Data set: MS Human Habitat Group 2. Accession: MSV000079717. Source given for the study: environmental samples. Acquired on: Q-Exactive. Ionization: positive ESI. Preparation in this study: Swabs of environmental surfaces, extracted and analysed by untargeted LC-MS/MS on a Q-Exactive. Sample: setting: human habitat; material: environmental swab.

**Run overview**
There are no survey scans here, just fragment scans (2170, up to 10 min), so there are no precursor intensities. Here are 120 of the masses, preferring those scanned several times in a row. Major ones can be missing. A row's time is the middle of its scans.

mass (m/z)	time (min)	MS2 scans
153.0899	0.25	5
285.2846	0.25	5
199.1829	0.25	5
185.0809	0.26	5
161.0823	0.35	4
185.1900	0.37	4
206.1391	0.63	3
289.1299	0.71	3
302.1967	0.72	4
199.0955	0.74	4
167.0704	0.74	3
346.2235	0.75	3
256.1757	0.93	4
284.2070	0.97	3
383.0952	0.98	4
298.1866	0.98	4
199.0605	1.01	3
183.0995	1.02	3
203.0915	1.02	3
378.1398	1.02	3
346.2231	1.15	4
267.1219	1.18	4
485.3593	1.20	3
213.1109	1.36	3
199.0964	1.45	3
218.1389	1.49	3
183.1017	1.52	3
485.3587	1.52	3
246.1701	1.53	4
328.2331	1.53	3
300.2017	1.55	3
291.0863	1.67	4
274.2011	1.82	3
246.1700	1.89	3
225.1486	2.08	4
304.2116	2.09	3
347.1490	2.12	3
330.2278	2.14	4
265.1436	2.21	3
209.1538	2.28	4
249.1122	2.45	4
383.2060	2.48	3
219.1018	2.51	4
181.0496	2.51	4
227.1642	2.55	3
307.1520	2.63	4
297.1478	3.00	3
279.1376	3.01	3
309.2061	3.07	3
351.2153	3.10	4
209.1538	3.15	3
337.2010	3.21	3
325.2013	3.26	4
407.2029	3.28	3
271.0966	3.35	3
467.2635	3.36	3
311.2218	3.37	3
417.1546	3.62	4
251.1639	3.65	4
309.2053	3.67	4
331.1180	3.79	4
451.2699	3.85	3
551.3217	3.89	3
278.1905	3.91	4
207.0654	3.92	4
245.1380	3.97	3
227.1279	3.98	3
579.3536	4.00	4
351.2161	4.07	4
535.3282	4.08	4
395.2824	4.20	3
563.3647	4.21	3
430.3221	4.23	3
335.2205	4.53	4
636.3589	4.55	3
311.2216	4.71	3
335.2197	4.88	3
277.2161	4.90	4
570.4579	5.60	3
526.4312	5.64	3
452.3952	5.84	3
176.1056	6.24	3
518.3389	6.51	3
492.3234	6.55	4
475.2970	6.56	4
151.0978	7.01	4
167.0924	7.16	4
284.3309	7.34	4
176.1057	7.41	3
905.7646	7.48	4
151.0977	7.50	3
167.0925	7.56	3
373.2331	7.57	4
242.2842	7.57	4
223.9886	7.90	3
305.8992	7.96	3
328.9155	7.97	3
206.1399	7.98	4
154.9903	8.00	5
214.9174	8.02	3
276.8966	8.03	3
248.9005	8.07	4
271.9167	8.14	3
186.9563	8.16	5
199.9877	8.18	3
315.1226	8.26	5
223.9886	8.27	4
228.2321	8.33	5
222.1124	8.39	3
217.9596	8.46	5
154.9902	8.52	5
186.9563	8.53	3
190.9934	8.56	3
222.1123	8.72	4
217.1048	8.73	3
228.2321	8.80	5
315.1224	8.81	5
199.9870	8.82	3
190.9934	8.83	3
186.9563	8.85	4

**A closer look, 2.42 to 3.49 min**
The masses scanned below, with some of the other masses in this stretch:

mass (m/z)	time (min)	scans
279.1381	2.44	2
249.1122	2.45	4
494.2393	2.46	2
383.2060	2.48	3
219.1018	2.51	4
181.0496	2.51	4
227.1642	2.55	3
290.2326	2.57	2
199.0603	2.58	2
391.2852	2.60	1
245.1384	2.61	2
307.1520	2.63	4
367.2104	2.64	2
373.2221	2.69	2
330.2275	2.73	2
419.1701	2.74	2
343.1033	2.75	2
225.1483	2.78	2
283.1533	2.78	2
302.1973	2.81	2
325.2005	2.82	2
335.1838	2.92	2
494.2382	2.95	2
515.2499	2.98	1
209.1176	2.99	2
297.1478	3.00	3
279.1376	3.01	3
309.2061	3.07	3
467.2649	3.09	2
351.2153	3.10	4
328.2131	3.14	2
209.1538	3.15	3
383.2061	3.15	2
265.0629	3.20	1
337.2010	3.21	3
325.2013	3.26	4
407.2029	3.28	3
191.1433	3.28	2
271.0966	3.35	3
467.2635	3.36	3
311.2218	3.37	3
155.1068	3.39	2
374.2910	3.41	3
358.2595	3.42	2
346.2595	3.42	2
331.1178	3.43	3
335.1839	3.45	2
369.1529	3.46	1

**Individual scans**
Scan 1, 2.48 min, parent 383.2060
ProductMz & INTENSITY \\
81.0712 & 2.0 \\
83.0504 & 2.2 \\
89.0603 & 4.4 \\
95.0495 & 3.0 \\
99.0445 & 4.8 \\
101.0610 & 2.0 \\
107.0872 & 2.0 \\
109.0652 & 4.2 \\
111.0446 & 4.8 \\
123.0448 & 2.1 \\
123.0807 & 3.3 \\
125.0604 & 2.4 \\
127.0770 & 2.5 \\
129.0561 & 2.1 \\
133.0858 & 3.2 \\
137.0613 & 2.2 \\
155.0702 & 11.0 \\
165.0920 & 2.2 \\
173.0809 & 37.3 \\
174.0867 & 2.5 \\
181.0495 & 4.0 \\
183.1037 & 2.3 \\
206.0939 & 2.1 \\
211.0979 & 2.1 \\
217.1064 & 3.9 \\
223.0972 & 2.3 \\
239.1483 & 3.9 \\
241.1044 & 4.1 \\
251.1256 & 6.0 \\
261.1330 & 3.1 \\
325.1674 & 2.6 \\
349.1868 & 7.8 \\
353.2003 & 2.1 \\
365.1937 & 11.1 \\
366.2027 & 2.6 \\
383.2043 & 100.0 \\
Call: Ion C18H32NaO7+, likely [M+Na]+ of C18H32O7; structure open. A better scan would help confirm this.
Assigned peaks:
  89.0603: C4H9O2+
  95.0495: C6H7O+
  99.0445: C5H7O2+
  109.0652: C7H9O+
  111.0446: C6H7O2+
  123.0448: C7H7O2+
  125.0604: C7H9O2+
  133.0858: C6H13O3+
  155.0702: C8H11O3+
  165.0920: C10H13O2+
  173.0809: C8H13O4+
  181.0495: C9H9O4+
  217.1064: C10H17O5+
  239.1483: C10H23O6+
  241.1044: C10H18NaO5+
  251.1256: C12H20NaO4+
  261.1330: C12H21O6+
  365.1937: C18H30NaO6+ (loss of H2O)
  383.2043: C18H32NaO7+ (precursor)

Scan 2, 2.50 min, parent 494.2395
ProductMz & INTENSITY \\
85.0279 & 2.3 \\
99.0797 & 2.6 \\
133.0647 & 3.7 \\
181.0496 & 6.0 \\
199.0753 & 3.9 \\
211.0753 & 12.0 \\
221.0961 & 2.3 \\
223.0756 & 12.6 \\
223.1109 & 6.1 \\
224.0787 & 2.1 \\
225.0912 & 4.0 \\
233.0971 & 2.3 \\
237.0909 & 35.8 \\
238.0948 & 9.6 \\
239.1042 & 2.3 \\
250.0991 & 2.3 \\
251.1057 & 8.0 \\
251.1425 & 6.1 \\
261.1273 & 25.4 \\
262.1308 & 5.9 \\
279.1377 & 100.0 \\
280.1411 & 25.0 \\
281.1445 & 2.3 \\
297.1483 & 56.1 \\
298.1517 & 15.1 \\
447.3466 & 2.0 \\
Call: Composition C25H36NO9+; not identified further.
Assigned peaks:
  181.0496: C9H9O4+
  211.0753: C14H11O2+
  223.0756: C15H11O2+
  225.0912: C15H13O2+
  237.0909: C16H13O2+
  251.1425: C18H19O+
  261.1273: C19H17O+
  297.1483: C19H21O3+

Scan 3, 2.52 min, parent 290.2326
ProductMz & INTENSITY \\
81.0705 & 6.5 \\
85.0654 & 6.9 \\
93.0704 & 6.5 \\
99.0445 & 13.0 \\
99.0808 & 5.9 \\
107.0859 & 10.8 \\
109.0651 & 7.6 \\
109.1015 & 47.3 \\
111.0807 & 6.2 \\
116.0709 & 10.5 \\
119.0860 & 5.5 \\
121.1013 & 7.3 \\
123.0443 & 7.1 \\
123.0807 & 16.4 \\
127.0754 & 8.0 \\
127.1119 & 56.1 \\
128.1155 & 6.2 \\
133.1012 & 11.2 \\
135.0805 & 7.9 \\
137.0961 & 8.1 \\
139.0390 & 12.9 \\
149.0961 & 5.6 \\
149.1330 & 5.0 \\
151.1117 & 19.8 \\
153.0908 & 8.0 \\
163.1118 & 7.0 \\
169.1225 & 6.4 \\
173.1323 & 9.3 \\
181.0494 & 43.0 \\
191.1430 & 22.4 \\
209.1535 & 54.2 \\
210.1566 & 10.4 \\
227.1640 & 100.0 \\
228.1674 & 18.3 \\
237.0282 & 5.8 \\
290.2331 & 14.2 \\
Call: Ion C15H32NO4+, likely [M+NH4]+ of C15H28O4; structure open.
Assigned peaks:
  81.0705: C6H9+
  85.0654: C5H9O+
  93.0704: C7H9+
  99.0445: C5H7O2+
  99.0808: C6H11O+
  107.0859: C8H11+
  109.0651: C7H9O+
  109.1015: C8H13+
  111.0807: C7H11O+
  119.0860: C9H11+
  123.0443: C7H7O2+
  127.0754: C7H11O2+
  127.1119: C8H15O+
  133.1012: C10H13+
  137.0961: C9H13O+
  149.0961: C10H13O+
  149.1330: C11H17+
  151.1117: C10H15O+
  153.0908: C9H13O2+
  173.1323: C13H17+
  191.1430: C13H19O+
  209.1535: C13H21O2+
  227.1640: C13H23O3+
  290.2331: C15H32NO4+ (precursor)

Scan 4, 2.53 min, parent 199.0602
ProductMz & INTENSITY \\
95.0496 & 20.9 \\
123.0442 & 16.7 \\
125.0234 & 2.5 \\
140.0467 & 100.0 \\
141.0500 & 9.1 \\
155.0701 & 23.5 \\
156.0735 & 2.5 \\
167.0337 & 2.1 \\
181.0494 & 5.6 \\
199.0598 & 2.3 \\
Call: Putatively Syringic acid (C9H10O5, [M+H]+): C(=O)(O)c1cc(OC)c(O)c(OC)c1. Compound class: Benzenoids > Benzene and substituted derivatives.
Assigned peaks:
  95.0496: C6H7O+
  123.0442: C7H7O2+ (loss of C2H4O3)
  125.0234: C6H5O3+ (loss of C3H6O2)
  140.0467: C7H8O3+•
  155.0701: C8H11O3+ (loss of CO2)
  167.0337: C8H7O4+ (loss of CH4O)
  181.0494: C9H9O4+ (loss of H2O)
  199.0598: C9H11O5+ (precursor)

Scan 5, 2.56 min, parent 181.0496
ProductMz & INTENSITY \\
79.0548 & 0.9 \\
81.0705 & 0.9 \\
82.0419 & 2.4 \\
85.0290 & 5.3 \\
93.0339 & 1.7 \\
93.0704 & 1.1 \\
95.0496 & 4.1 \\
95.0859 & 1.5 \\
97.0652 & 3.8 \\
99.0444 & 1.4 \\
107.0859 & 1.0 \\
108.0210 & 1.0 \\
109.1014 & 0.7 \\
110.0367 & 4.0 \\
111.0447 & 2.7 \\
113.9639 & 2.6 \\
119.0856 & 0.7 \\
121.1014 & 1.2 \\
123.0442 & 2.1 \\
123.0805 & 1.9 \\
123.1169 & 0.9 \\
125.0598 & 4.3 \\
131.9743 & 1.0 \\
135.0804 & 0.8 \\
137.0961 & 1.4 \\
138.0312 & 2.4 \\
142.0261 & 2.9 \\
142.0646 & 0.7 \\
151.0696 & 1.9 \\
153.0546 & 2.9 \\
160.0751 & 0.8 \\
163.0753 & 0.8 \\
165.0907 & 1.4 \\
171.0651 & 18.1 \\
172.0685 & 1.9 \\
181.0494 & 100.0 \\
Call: Elutes with scan 4, and together they fit one molecule, C9H10O5, as [M+H]+ there and [M+H-H2O]+ here. Tentatively Syringic acid, COc1cc(C(=O)O)cc(OC)c1O (C9H10O5, [M+H-H2O]+).
Possible structures for C9H10O5 [M+H-H2O]+ (probability):
  Syringic acid, COc1cc(C(=O)O)cc(OC)c1O (57%)
  3-Hydroxy-4,5-dimethoxybenzoic acid, COc1cc(C(=O)O)cc(O)c1OC (4%)
  other (39%)
Assigned peaks:
  79.0548: C6H7+
  81.0705: C6H9+ (loss of C3O4)
  85.0290: C4H5O2+ (loss of C5H4O2)
  93.0339: C6H5O+ (loss of C3H4O3)
  93.0704: C7H9+ (loss of C2O4)
  95.0496: C6H7O+ (loss of C3H2O3)
  97.0652: C6H9O+ (loss of C3O3)
  99.0444: C5H7O2+ (loss of C4H2O2)
  110.0367: C6H6O2+•
  111.0447: C6H7O2+ (loss of C3H2O2)
  123.0442: C7H7O2+ (loss of C2H2O2)
  125.0598: C7H9O2+ (loss of C2O2)
  138.0312: C7H6O3+•
  142.0261: C6H6O4+•
  153.0546: C8H9O3+ (loss of CO)
  181.0494: C9H9O4+ (precursor)

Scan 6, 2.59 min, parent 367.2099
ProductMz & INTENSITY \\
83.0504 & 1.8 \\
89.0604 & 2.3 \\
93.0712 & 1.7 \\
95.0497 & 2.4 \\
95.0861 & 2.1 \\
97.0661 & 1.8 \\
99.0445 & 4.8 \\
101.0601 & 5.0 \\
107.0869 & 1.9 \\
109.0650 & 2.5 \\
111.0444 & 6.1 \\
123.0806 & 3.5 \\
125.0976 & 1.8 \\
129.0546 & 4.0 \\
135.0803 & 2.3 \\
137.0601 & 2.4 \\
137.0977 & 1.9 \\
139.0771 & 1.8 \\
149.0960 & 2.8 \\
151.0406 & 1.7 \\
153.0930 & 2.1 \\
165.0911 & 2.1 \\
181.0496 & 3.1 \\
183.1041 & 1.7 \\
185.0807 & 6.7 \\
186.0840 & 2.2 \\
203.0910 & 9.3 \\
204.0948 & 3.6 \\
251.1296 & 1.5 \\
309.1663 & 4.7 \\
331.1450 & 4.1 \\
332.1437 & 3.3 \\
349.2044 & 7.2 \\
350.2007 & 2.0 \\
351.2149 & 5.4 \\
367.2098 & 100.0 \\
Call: [M+Na]+ of C18H32O6; a weak lead is delta14-9-PhytoF, CCC(O)C=CC(O)C1CC(O)C(CCCCCCCC(=O)O)O1 or something close to it. A better scan would help confirm this.
Possible structures for C18H32O6 [M+Na]+ (probability):
  delta14-9-PhytoF, CCC(O)C=CC(O)C1CC(O)C(CCCCCCCC(=O)O)O1 (12%)
  delta10-13-PhytoF, CCC1OC(C(O)C=CC(O)CCCCCCCC(=O)O)CC1O (5%)
  delta14-10-PhytoF, CCC(O)C=CC1OC(C(O)CCCCCCCC(=O)O)CC1O (5%)
  FA 18:2+4O, CCC(O)C1CC(O)C(C=CC(O)CCCCCCCC(=O)O)O1 (5%)
  CCC(O)C1CC(O)C(CC=CCC(O)CCCCCC(=O)O)O1 (4%)
  other (69%)
Assigned peaks:
  89.0604: C4H9O2+
  95.0497: C6H7O+
  95.0861: C7H11+
  99.0445: C5H7O2+
  101.0601: C5H9O2+
  109.0650: C7H9O+
  111.0444: C6H7O2+
  129.0546: C6H9O3+
  137.0601: C8H9O2+
  149.0960: C10H13O+
  165.0911: C10H13O2+
  181.0496: C9H9O4+
  185.0807: C9H13O4+
  203.0910: C9H15O5+
  309.1663: C15H26NaO5+ (loss of C3H6O)
  367.2098: C18H32NaO6+ (precursor)

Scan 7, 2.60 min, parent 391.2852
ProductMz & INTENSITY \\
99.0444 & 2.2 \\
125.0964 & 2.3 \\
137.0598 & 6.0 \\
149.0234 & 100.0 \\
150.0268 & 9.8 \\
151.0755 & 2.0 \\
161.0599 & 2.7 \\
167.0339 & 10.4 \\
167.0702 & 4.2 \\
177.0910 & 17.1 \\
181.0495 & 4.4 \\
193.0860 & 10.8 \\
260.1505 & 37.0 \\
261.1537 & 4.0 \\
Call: Ion C24H39O4+, likely [M+H]+ of C24H38O4; structure open.
Possible structures for C24H38O4 [M+H]+ (probability):
  CC(C)=CCCC(C)=CCCC(C)=CCCC(C)=CCOC(=O)CCC(=O)O (4%)
  Dioctyl Phthalate, CCCCCCCCOC(=O)c1ccccc1C(=O)OCCCCCCCC (4%)
  bis[(2E)-3,7-dimethylocta-2,6-dienyl] butanedioate, CC(C)=CCCC(C)=CCOC(=O)CCC(=O)OCC=C(C)CCC=C(C)C (3%)
  other (89%)
Assigned peaks:
  137.0598: C8H9O2+
  149.0234: C8H5O3+
  167.0339: C8H7O4+
  167.0702: C9H11O3+
  177.0910: C11H13O2+
  181.0495: C9H9O4+
  193.0860: C11H13O3+

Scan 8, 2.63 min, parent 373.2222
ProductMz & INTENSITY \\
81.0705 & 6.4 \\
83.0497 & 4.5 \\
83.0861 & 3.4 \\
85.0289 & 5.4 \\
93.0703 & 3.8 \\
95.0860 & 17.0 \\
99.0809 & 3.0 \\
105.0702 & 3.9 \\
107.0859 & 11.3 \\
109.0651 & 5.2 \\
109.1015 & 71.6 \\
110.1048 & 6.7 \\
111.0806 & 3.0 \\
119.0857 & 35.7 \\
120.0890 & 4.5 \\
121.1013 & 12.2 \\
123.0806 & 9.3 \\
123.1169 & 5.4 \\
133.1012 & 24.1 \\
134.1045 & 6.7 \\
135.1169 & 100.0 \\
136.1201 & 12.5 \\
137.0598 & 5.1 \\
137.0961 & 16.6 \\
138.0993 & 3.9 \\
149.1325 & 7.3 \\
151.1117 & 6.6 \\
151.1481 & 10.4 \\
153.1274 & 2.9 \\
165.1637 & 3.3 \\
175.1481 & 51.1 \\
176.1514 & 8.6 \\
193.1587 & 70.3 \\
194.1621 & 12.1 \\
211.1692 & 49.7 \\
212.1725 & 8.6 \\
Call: Ion C19H33O7+, likely [M+H]+ of C19H32O7; structure open. Class: Fatty Acyls.
Possible structures for C19H32O7 [M+H]+ (probability):
  CC1=CC(=O)CC(C)(C)C1CCC(C)OC1OC(CO)C(O)C(O)C1O (12%)
  other (88%)
Assigned peaks:
  81.0705: C6H9+
  83.0497: C5H7O+
  85.0289: C4H5O2+
  95.0860: C7H11+
  107.0859: C8H11+
  109.0651: C7H9O+
  109.1015: C8H13+
  119.0857: C9H11+
  123.1169: C9H15+
  133.1012: C10H13+
  135.1169: C10H15+
  137.0598: C8H9O2+
  137.0961: C9H13O+
  149.1325: C11H17+
  151.1117: C10H15O+
  151.1481: C11H19+
  175.1481: C13H19+
  193.1587: C13H21O+
  211.1692: C13H23O2+

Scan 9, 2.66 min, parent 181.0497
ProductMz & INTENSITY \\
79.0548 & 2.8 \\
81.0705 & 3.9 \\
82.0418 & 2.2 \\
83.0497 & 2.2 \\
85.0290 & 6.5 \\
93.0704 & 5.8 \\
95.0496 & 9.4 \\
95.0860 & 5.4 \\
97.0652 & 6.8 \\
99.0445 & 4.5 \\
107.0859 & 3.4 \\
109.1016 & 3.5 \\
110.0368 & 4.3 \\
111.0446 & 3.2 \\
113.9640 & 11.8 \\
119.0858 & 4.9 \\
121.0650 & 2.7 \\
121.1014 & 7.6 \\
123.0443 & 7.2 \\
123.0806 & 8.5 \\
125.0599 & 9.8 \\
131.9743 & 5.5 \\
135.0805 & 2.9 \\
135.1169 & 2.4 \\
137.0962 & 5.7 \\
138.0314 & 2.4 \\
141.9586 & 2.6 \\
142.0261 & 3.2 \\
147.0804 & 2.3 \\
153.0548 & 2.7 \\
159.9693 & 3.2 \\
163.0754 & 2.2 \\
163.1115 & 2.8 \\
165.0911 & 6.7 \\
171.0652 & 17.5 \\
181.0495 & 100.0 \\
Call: Elutes with scan 4, and together they fit one molecule, C9H10O5, as [M+H]+ there and [M+H-H2O]+ here. The ion is then C9H9O4+.

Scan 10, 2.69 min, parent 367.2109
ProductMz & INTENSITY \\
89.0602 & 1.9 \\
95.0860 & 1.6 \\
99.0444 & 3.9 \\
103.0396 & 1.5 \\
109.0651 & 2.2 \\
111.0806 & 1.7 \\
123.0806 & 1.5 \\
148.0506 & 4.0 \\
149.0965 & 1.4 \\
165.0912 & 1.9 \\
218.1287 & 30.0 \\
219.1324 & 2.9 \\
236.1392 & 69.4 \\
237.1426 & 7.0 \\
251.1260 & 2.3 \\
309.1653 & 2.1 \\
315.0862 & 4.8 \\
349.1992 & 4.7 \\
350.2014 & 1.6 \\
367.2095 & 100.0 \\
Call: Ion C18H32NaO6+, likely [M+Na]+ of C18H32O6; structure open. A better scan would help confirm this.
Possible structures for C18H32O6 [M+Na]+ (probability):
  delta14-9-PhytoF, CCC(O)C=CC(O)C1CC(O)C(CCCCCCCC(=O)O)O1 (10%)
  delta10-13-PhytoF, CCC1OC(C(O)C=CC(O)CCCCCCCC(=O)O)CC1O (4%)
  delta14-10-PhytoF, CCC(O)C=CC1OC(C(O)CCCCCCCC(=O)O)CC1O (4%)
  FA 18:2+4O, CCC(O)C1CC(O)C(C=CC(O)CCCCCCCC(=O)O)O1 (4%)
  CCC(O)C1CC(O)C(CC=CCC(O)CCCCCC(=O)O)O1 (3%)
  other (75%)
Assigned peaks:
  99.0444: C5H7O2+
  349.1992: C18H30NaO5+ (loss of H2O)
  367.2095: C18H32NaO6+ (precursor)

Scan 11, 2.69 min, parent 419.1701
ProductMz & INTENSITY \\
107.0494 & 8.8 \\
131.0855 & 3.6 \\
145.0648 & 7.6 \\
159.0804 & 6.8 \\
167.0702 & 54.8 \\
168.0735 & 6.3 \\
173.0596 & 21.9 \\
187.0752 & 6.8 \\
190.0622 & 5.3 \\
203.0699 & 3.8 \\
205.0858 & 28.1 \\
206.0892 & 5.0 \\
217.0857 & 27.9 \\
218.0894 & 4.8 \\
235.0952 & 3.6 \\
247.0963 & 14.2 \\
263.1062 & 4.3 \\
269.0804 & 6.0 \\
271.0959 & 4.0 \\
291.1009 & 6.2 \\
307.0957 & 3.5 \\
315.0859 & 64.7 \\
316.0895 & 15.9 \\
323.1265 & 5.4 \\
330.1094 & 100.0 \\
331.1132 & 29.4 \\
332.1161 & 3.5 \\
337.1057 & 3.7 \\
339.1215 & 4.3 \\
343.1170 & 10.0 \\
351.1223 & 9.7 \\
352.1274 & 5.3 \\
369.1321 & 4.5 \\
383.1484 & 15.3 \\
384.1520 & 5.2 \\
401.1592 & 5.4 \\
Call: [M+H]+ of C22H26O8; probably syringaresinol, COc1cc(C2OCC3C(c4cc(OC)c(O)c(OC)c4)OCC23)cc(OC)c1O or a near isomer.
Possible structures for C22H26O8 [M+H]+ (probability):
  syringaresinol, COc1cc(C2OCC3C(c4cc(OC)c(O)c(OC)c4)OCC23)cc(OC)c1O (46%)
  other (54%)
Assigned peaks:
  107.0494: C7H7O+
  145.0648: C10H9O+
  159.0804: C11H11O+
  167.0702: C9H11O3+
  173.0596: C11H9O2+
  187.0752: C12H11O2+
  205.0858: C12H13O3+
  217.0857: C13H13O3+
  247.0963: C14H15O4+
  269.0804: C16H13O4+
  291.1009: C19H15O3+
  315.0859: C17H15O6+
  330.1094: C18H18O6+•
  343.1170: C19H19O6+ (loss of C3H8O2)
  351.1223: C21H19O5+
  369.1321: C21H21O6+
  383.1484: C22H23O6+ (loss of 2 H2O)
  401.1592: C22H25O7+ (loss of H2O)

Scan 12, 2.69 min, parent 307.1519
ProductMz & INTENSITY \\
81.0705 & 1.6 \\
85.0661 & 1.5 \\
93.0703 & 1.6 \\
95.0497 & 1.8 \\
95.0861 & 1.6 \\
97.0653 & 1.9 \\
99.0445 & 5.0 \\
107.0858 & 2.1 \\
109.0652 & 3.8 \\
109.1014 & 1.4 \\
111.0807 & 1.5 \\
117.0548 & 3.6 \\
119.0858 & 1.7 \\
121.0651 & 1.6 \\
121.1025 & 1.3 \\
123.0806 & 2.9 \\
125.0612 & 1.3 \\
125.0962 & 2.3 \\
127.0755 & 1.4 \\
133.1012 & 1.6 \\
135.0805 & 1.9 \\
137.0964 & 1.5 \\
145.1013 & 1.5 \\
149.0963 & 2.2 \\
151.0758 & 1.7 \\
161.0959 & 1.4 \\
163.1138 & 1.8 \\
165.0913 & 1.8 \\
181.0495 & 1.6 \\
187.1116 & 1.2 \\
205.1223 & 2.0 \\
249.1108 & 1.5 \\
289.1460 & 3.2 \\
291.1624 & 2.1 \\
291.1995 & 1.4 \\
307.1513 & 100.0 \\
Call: Ion C15H24NaO5+, likely [M+Na]+ of C15H24O5; structure open.
Assigned peaks:
  81.0705: C6H9+
  93.0703: C7H9+
  95.0497: C6H7O+
  95.0861: C7H11+
  97.0653: C6H9O+
  99.0445: C5H7O2+
  107.0858: C8H11+
  109.0652: C7H9O+
  109.1014: C8H13+
  111.0807: C7H11O+
  117.0548: C5H9O3+
  119.0858: C9H11+
  121.0651: C8H9O+
  127.0755: C7H11O2+
  133.1012: C10H13+
  137.0964: C9H13O+
  145.1013: C11H13+
  149.0963: C10H13O+
  151.0758: C9H11O2+
  161.0959: C11H13O+
  165.0913: C10H13O2+
  181.0495: C9H9O4+
  187.1116: C13H15O+
  205.1223: C13H17O2+
  249.1108: C12H18NaO4+ (loss of C3H6O)
  307.1513: C15H24NaO5+ (precursor)

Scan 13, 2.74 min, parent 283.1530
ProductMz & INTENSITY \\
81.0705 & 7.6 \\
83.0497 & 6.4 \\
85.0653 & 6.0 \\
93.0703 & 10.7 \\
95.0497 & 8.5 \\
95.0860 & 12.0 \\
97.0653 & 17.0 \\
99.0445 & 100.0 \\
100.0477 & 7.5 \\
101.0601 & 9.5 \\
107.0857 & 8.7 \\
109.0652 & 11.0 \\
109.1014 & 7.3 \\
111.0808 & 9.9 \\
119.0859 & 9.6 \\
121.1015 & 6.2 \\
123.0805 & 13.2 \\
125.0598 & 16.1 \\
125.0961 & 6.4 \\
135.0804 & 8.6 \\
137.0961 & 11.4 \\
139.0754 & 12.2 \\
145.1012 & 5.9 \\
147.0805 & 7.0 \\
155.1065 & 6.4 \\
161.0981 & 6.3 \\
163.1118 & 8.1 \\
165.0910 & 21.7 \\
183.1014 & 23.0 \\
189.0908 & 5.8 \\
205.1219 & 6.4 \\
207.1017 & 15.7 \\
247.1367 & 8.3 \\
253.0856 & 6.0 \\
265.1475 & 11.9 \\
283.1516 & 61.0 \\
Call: Neutral losses: C6H10O4 to 137.0961. By mass alone: 145.1012 C11H13+, 125.0598 C7H9O2+, 119.0859 C9H11+, 111.0808 C7H11O+, 109.1014 C8H13+, 109.0652 C7H9O+, 107.0857 C8H11+, 101.0601 C5H9O2+, 99.0445 C5H7O2+, 97.0653 C6H9O+, 95.0860 C7H11+, 95.0497 C6H7O+, 93.0703 C7H9+, 85.0653 C5H9O+, 83.0497 C5H7O+, 81.0705 C6H9+. Formula candidates: C15H23O5+ 0.34. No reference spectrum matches.

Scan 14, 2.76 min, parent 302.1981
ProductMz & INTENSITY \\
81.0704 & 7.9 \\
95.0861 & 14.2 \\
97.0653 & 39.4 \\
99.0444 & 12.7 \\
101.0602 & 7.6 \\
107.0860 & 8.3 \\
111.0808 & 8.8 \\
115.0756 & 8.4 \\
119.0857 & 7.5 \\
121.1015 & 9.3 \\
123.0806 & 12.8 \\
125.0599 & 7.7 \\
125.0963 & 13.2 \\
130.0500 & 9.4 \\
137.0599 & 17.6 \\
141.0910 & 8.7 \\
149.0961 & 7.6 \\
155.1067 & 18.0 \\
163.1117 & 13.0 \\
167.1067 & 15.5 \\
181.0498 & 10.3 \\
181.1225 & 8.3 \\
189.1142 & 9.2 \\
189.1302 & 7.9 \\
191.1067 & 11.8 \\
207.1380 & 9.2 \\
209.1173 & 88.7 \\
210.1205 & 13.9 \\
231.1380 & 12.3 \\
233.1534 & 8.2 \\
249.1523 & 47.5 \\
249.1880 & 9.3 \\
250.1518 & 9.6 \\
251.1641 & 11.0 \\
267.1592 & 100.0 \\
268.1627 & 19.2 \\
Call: Ion C15H28NO5+, likely [M+NH4]+ of C15H24O5; structure open. A better scan would help confirm this.
Assigned peaks:
  81.0704: C6H9+
  95.0861: C7H11+
  97.0653: C6H9O+
  99.0444: C5H7O2+
  101.0602: C5H9O2+
  107.0860: C8H11+
  111.0808: C7H11O+
  115.0756: C6H11O2+
  119.0857: C9H11+
  125.0599: C7H9O2+
  137.0599: C8H9O2+
  141.0910: C8H13O2+
  149.0961: C10H13O+
  155.1067: C9H15O2+
  163.1117: C11H15O+
  167.1067: C10H15O2+
  181.1225: C11H17O2+
  191.1067: C12H15O2+
  207.1380: C13H19O2+
  209.1173: C12H17O3+
  231.1380: C15H19O2+
  267.1592: C15H23O4+ (loss of H2O + NH3)

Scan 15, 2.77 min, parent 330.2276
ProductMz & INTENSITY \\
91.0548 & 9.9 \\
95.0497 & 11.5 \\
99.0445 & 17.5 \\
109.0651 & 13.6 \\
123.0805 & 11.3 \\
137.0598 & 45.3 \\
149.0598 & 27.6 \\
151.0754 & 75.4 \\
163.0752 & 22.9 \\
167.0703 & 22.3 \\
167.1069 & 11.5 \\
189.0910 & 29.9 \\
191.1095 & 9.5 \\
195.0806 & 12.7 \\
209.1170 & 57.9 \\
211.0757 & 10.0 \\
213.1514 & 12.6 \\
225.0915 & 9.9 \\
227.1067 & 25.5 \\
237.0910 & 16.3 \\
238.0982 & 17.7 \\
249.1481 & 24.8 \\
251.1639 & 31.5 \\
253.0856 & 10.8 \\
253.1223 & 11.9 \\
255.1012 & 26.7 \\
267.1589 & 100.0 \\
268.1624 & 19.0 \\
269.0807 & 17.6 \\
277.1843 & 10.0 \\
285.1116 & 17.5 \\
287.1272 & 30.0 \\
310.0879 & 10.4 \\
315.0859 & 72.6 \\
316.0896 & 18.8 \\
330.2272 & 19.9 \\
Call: Ion C17H32NO5+, likely [M+NH4]+ of C17H28O5; structure open.
Assigned peaks:
  91.0548: C7H7+
  95.0497: C6H7O+
  99.0445: C5H7O2+
  109.0651: C7H9O+
  137.0598: C8H9O2+
  149.0598: C9H9O2+
  151.0754: C9H11O2+
  163.0752: C10H11O2+
  167.0703: C9H11O3+
  167.1069: C10H15O2+
  213.1514: C15H19N+•
  249.1481: C15H21O3+
  251.1639: C15H23O3+
  267.1589: C15H23O4+
  330.2272: C17H32NO5+ (precursor)

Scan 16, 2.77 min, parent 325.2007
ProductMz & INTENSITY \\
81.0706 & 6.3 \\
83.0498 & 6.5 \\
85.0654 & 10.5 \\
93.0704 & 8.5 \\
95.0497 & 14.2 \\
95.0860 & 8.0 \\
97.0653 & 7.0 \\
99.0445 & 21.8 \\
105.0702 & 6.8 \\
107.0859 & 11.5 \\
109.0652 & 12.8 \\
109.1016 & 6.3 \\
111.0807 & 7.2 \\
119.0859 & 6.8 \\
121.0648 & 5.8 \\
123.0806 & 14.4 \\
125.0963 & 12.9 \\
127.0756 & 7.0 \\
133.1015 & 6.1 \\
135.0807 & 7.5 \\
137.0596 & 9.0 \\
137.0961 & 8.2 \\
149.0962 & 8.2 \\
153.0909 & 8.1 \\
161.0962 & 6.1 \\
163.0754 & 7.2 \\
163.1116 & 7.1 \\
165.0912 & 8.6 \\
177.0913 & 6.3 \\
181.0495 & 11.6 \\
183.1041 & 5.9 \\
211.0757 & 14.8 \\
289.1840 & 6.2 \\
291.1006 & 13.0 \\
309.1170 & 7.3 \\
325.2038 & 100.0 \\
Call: By mass alone: 149.0962 C10H13O+, 133.1015 C10H13+, 127.0756 C7H11O2+, 121.0648 C8H9O+, 119.0859 C9H11+, 111.0807 C7H11O+, 109.1016 C8H13+, 109.0652 C7H9O+, 107.0859 C8H11+, 105.0702 C8H9+, 99.0445 C5H7O2+, 97.0653 C6H9O+, 95.0860 C7H11+, 95.0497 C6H7O+, 93.0704 C7H9+, 85.0654 C5H9O+, 83.0498 C5H7O+, 81.0706 C6H9+. Formula: undetermined. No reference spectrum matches.

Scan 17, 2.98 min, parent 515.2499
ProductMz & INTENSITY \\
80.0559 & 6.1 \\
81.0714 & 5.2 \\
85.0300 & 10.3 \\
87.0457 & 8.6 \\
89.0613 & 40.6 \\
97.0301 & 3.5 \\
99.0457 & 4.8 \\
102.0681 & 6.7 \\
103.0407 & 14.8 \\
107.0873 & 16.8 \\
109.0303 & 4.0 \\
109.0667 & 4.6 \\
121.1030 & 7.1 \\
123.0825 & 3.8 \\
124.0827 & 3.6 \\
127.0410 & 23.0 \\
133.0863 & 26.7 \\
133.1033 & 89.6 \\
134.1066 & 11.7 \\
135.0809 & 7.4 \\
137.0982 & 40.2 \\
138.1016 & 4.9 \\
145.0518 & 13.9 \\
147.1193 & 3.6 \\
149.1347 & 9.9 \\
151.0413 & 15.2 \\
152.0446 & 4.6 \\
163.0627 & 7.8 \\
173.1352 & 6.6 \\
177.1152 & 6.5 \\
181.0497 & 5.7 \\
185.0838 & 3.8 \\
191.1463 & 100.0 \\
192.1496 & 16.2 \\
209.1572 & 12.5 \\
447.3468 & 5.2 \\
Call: Tentative composition C25H39O11+. The call may need more than this one scan. Much of the strong signal is not assigned to this ion.

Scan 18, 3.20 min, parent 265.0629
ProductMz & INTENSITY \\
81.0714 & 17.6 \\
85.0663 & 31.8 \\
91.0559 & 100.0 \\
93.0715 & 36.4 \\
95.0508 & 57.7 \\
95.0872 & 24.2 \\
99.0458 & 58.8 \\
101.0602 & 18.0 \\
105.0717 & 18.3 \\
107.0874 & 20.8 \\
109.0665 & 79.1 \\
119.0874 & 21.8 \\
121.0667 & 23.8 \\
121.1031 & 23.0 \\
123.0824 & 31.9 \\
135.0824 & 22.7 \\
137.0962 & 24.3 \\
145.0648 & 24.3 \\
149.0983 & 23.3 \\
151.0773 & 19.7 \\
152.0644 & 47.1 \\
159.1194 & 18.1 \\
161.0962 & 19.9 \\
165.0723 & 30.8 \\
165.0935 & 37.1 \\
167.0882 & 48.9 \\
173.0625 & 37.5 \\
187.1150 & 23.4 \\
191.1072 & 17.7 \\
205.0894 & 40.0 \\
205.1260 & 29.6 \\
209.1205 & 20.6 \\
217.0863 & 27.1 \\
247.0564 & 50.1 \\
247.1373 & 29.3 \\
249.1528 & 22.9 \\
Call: By mass alone: 101.0602 C5H9O2+. Formula: undetermined. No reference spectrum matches.

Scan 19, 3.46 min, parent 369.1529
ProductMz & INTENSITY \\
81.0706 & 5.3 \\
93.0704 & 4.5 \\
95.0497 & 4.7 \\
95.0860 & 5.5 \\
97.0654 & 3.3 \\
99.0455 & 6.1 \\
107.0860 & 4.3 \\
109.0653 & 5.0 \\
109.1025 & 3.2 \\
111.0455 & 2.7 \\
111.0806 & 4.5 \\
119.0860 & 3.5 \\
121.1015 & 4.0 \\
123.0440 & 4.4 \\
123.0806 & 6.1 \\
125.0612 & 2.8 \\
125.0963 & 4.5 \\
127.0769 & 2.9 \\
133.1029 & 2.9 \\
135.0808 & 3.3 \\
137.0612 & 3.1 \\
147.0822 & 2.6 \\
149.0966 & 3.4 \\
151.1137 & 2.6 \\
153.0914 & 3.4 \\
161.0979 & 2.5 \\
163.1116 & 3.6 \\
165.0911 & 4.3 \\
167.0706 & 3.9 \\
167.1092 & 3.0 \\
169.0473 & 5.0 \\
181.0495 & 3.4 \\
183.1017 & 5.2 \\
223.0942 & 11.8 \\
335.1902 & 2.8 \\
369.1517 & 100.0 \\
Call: Tentative composition C16H26NaO8+. This ion alone may not settle the call.
Assigned peaks:
  81.0706: C6H9+
  93.0704: C7H9+
  95.0497: C6H7O+
  95.0860: C7H11+
  97.0654: C6H9O+
  107.0860: C8H11+
  109.0653: C7H9O+
  111.0806: C7H11O+
  119.0860: C9H11+
  123.0440: C7H7O2+
  149.0966: C10H13O+
  153.0914: C9H13O2+
  163.1116: C11H15O+
  165.0911: C10H13O2+
  167.0706: C9H11O3+
  169.0473: C6H10NaO4+
  181.0495: C9H9O4+
  183.1017: C10H15O3+
  223.0942: C10H16NaO4+
  369.1517: C16H26NaO8+ (precursor)

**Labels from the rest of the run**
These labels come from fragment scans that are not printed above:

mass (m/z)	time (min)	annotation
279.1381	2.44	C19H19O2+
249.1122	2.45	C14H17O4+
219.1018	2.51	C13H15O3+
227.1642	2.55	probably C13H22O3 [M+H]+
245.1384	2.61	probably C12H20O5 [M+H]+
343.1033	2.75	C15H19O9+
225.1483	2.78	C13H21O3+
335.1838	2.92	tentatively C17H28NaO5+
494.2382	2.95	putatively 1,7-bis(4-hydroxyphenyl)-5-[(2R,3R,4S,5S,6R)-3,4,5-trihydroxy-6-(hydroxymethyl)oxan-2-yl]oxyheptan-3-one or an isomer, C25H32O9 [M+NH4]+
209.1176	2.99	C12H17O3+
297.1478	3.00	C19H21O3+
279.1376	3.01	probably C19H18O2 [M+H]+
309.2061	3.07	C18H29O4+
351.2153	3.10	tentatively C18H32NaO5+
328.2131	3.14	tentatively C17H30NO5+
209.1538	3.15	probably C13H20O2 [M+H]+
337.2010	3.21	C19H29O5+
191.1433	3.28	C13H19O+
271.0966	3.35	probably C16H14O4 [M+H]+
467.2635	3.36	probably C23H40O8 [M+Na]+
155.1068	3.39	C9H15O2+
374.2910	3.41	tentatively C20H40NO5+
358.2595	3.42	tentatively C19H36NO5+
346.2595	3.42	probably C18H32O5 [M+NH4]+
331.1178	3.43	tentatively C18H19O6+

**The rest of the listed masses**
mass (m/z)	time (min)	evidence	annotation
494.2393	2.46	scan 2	C25H36NO9+
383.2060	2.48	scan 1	probably C18H32O7 [M+Na]+
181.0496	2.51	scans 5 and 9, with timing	probably [M+H-H2O]+ of the molecule that gives 199.0603 (putatively Syringic acid)
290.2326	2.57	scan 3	probably C15H28O4 [M+NH4]+
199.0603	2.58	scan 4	putatively Syringic acid, C9H10O5 [M+H]+
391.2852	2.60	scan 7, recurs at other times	probably C24H38O4 [M+H]+ (perhaps background, or a peak's tail)
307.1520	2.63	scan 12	probably C15H24O5 [M+Na]+
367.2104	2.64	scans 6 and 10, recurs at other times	tentatively delta14-9-PhytoF or an isomer, C18H32O6 [M+Na]+ (perhaps background, or a peak's tail)
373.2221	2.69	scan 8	probably C19H32O7 [M+H]+
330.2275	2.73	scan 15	probably C17H28O5 [M+NH4]+
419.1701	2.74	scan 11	likely syringaresinol or an isomer, C22H26O8 [M+H]+
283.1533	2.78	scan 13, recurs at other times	unknown (perhaps background, or a peak's tail)
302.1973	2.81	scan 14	probably C15H24O5 [M+NH4]+
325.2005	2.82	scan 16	unknown
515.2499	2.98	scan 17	tentatively C25H39O11+ (the spectrum may be mixed)
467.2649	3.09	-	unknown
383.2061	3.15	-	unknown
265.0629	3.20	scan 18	unknown
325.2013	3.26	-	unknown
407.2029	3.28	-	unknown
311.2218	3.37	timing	probably [M+H-H2O]+ of the molecule that gives 346.2595 (C18H32O5)
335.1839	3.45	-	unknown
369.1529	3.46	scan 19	tentatively C16H26NaO8+

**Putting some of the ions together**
- At 2.58 min, 2 masses probably come from one molecule, putatively Syringic acid (C9H10O5): 199.0603 [M+H]+ and 181.0496 [M+H-H2O]+.
- At 3.42 min, 2 masses probably come from one molecule, C18H32O5: 346.2595 [M+NH4]+ and 311.2218 [M+H-H2O]+.